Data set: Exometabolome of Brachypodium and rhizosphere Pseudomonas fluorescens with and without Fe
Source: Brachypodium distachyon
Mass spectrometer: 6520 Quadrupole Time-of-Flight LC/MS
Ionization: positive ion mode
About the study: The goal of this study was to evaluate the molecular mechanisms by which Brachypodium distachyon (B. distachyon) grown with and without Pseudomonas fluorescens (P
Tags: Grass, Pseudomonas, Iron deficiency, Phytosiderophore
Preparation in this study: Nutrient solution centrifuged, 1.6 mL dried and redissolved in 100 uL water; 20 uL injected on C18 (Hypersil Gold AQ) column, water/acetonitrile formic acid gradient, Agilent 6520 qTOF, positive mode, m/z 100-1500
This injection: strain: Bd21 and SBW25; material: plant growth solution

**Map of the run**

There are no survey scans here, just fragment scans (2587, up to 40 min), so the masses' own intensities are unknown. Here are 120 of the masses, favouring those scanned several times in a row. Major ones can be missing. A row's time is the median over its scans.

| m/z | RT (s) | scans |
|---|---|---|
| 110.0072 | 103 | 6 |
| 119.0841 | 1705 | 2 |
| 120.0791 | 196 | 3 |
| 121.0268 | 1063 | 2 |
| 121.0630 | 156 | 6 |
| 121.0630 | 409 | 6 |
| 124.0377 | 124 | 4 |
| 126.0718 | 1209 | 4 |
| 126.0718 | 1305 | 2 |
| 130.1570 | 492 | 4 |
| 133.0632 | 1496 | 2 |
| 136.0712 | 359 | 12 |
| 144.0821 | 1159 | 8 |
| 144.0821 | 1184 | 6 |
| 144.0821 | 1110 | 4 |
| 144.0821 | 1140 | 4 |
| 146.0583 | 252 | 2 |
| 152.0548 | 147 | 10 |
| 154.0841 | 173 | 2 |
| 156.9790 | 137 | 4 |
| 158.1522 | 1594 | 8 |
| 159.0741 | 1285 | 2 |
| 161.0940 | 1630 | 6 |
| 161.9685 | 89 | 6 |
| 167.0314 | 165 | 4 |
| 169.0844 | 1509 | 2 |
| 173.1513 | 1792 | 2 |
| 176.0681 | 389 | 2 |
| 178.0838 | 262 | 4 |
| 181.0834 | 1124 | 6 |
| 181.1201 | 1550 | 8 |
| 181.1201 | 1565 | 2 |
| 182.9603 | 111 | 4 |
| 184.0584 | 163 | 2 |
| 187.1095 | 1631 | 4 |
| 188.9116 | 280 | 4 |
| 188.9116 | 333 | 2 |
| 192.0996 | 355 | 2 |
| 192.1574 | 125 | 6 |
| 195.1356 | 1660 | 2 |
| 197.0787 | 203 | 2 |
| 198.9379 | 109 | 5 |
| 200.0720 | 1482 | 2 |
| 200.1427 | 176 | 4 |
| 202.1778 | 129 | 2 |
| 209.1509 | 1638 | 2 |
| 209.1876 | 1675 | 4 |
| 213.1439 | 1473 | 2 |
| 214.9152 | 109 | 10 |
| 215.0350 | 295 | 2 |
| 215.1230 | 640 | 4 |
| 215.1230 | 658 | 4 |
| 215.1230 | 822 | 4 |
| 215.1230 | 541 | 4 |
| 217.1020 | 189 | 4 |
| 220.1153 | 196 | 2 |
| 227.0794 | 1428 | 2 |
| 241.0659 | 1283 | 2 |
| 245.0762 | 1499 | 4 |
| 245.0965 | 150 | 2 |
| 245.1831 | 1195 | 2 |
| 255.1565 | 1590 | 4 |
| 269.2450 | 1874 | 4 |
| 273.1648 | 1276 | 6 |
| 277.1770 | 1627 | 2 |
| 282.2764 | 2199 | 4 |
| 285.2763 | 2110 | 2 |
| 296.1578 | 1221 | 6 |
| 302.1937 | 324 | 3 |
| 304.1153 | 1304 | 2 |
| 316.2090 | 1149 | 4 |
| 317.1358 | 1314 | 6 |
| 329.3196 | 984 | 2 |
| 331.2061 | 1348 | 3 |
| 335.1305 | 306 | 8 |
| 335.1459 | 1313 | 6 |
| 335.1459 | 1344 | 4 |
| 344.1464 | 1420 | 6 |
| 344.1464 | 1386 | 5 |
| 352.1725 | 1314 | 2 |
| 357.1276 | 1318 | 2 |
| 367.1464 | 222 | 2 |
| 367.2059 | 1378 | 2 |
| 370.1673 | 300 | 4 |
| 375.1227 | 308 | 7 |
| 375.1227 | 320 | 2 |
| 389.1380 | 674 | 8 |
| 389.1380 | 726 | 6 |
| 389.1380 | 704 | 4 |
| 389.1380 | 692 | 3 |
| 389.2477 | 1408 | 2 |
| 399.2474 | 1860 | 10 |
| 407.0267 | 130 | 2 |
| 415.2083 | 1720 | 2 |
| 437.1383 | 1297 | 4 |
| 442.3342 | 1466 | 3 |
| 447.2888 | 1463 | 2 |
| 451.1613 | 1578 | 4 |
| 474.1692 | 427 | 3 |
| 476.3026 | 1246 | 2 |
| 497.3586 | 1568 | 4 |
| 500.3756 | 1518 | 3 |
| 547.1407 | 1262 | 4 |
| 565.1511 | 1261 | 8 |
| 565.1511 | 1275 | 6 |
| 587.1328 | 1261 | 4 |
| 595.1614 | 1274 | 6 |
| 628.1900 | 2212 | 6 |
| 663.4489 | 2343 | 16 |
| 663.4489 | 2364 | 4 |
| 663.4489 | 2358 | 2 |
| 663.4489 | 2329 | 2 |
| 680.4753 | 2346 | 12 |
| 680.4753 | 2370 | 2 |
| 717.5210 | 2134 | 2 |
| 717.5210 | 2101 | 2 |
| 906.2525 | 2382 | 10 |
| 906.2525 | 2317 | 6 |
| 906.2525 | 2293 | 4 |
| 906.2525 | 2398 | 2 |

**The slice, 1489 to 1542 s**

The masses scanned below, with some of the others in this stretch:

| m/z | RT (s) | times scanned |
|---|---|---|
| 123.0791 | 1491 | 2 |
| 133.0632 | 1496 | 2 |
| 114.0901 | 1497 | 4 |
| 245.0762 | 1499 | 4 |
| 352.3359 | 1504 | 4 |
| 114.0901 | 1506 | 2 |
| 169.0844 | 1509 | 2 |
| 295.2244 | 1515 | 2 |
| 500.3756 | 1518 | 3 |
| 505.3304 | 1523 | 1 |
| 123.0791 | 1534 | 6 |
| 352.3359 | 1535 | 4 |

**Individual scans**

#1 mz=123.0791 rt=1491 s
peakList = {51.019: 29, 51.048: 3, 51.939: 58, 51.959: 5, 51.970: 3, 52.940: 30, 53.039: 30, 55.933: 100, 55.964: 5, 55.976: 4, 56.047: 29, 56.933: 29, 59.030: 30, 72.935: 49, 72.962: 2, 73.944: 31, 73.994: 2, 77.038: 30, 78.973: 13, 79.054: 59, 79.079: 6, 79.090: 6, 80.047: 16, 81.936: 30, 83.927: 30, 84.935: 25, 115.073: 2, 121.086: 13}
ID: Ion formula probably C8H11O+. Some main peaks are unassigned, so the spectrum may be mixed.

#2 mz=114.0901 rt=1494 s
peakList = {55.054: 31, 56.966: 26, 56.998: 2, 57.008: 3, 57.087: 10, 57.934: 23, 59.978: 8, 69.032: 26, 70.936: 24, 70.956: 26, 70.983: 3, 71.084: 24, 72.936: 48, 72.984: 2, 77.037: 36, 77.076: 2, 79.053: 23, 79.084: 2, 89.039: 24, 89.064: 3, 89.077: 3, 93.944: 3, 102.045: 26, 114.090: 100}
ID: Ion formula probably C6H12NO+. Some main peaks are unassigned, so the spectrum may be mixed.

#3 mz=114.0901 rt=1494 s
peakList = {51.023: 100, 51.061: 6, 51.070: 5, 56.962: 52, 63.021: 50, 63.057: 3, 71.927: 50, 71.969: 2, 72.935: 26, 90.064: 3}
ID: The ion is C6H12NO+. This scan alone may not settle the call. Some main peaks are unassigned, so the spectrum may be mixed.

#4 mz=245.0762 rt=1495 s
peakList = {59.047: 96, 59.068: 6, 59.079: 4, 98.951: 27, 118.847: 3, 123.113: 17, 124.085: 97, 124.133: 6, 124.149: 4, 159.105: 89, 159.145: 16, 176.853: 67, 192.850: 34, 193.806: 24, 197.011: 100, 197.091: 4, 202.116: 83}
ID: Ion formula probably C12H14NaO4+. This scan alone may not settle the call. Some main peaks are unassigned, so the spectrum may be mixed.

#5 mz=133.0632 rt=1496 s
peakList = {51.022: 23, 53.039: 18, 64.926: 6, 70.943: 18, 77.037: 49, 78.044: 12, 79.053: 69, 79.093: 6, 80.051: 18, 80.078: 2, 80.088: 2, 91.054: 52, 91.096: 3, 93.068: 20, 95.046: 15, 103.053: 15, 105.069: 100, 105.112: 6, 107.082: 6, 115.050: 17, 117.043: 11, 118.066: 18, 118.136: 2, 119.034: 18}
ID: The ion is C9H9O+. Estimated probability 0.90.
Assigned peaks: m/z 105.069 C8H9+ (CO lost); m/z 103.053 C8H7+ (CH2O lost); m/z 91.054 C7H7+ (C2H2O lost); m/z 79.053 C6H7+ (C3H2O lost); m/z 53.039 C4H5+ (C5H4O lost); m/z 51.022 C4H3+ (C5H6O lost)

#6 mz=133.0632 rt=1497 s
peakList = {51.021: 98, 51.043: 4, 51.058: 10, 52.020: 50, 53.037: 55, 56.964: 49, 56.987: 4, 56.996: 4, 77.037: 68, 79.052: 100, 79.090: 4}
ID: The ion is C9H9O+. This scan alone may not settle the call. Some main peaks are unassigned, so the spectrum may be mixed.

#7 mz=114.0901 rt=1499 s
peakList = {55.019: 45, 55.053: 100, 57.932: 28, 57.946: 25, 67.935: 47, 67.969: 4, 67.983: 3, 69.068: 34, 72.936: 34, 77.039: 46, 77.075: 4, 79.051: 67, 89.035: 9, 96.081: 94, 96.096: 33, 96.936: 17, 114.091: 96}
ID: Ion C6H12NO+, likely [M+H]+ of C6H11NO; structure open.

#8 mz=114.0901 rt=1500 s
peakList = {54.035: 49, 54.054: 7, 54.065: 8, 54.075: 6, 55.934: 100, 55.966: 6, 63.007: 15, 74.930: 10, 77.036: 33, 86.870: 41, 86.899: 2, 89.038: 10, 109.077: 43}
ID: Ion formula probably C6H12NO+. This scan alone may not settle the call. Some main peaks are unassigned, so the spectrum may be mixed.

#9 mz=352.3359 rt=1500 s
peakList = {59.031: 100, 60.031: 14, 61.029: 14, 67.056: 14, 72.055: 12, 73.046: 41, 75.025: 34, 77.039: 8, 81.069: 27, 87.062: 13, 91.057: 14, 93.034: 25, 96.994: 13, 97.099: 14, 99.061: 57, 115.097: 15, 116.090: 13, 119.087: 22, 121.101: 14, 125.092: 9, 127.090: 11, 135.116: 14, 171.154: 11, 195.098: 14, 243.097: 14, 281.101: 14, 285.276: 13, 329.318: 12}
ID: Fragments with one fitting formula: 135.116 C10H15+, 121.101 C9H13+, 81.069 C6H9+, 77.039 C6H5+, 61.029 C2H5O2+.

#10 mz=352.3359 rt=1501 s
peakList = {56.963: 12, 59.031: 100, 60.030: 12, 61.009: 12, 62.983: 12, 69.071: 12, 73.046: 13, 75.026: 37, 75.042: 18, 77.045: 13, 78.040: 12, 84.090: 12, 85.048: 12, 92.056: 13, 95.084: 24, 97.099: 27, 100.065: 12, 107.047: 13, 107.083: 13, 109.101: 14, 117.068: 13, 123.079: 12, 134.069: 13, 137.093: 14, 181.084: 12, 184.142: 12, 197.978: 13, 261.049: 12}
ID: Fragments with one fitting formula: 134.069 C7H8N3+, 109.101 C8H13+, 97.099 C7H13+, 95.084 C7H11+.

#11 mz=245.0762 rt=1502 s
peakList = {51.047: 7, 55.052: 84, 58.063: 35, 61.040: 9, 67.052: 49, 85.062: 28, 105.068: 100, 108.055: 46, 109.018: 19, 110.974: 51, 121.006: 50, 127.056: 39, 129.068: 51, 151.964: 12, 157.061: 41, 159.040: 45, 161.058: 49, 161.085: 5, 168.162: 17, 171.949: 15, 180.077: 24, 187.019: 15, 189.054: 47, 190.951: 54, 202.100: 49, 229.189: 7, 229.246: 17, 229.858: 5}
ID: Ion formula probably C12H14NaO4+.

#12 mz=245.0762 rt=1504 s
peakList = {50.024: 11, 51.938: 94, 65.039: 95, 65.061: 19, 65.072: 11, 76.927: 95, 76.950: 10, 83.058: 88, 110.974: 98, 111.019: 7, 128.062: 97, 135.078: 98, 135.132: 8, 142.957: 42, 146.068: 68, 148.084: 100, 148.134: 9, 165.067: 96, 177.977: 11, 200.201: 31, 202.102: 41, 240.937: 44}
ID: Ion formula probably C12H14NaO4+. This scan alone may not settle the call. Some main peaks are unassigned, so the spectrum may be mixed.

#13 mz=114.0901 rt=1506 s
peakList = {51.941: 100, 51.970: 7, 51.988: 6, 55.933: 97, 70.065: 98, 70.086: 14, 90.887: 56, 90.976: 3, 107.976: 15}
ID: Ion C6H12NO+, likely [M+H]+ of C6H11NO; structure open. Some main peaks are unassigned, so the spectrum may be mixed.

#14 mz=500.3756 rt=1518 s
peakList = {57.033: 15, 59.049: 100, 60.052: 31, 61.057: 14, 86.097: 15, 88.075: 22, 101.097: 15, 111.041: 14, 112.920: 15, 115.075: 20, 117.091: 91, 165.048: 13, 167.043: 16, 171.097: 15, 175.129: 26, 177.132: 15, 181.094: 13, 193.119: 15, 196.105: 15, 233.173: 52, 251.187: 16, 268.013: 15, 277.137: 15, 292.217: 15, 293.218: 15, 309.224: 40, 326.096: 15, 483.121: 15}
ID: The ion is C24H54NO9+. Estimated probability 0.95. Likely class: Organooxygen compounds.
Assigned peaks: m/z 309.224 C15H33O6+ (C9H21NO3 lost); m/z 251.187 C15H25NO2+•; m/z 233.173 C12H25O4+; m/z 117.091 C6H13O2+; m/z 115.075 C6H11O2+; m/z 59.049 C3H7O+; m/z 57.033 C3H5O+

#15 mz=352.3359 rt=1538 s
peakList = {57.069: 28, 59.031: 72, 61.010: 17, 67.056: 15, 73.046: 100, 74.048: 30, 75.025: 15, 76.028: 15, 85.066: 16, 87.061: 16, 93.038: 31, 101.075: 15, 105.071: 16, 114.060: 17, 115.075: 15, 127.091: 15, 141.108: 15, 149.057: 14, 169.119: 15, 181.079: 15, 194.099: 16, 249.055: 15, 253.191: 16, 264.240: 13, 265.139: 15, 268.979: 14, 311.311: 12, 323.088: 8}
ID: Fragments with one fitting formula: 115.075 C6H11O2+, 57.069 C4H9+.

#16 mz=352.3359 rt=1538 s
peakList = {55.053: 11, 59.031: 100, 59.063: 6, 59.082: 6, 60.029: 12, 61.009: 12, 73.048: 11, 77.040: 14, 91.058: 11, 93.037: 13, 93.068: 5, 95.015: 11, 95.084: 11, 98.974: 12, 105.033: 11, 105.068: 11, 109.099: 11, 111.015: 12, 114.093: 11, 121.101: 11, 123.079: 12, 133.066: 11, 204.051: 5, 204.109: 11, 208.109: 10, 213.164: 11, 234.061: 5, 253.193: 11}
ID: Fragments with one fitting formula: 121.101 C9H13+, 55.053 C4H7+.

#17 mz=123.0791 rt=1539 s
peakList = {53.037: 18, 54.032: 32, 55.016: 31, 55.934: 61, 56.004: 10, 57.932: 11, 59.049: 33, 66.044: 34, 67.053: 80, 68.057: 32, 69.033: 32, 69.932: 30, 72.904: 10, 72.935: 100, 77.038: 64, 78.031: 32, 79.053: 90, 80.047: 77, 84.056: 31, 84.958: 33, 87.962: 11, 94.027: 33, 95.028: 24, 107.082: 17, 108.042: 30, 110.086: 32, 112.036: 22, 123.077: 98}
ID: Precursor loses C2H6O to 77.038. Fragments with one fitting formula: 77.038 C6H5+, 67.053 C5H7+, 59.049 C3H7O+, 53.037 C4H5+.

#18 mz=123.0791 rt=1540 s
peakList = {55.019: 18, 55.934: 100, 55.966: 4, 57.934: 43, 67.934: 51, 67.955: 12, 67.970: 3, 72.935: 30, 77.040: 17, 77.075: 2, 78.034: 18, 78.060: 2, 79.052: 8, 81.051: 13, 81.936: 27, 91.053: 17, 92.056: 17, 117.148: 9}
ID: Ion formula probably C8H11O+. This scan alone may not settle the call. Some main peaks are unassigned, so the spectrum may be mixed.

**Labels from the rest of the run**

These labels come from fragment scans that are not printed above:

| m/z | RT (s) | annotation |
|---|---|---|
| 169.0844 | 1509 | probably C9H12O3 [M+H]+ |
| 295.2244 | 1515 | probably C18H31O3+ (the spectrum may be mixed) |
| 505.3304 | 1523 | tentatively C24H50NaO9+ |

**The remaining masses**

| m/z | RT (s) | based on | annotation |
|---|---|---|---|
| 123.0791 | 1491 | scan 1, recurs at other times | tentatively C8H11O+ (the spectrum may be mixed) (perhaps background, or a peak's tail) |
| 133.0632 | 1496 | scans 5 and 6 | C9H9O+ |
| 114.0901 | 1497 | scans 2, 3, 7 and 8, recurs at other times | probably C6H11NO [M+H]+ (perhaps background, or a peak's tail) |
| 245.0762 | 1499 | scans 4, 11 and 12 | tentatively C12H14NaO4+ (the spectrum may be mixed) |
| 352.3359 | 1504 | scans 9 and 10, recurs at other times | no label (perhaps background, or a peak's tail) |
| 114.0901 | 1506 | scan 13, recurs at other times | probably C6H11NO [M+H]+ (the spectrum may be mixed) (perhaps background, or a peak's tail) |
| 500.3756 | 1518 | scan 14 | C24H54NO9+ |
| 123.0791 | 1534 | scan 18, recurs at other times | tentatively C8H11O+ (the spectrum may be mixed) (perhaps background, or a peak's tail) |
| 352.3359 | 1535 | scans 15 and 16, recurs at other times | no label (perhaps background, or a peak's tail) |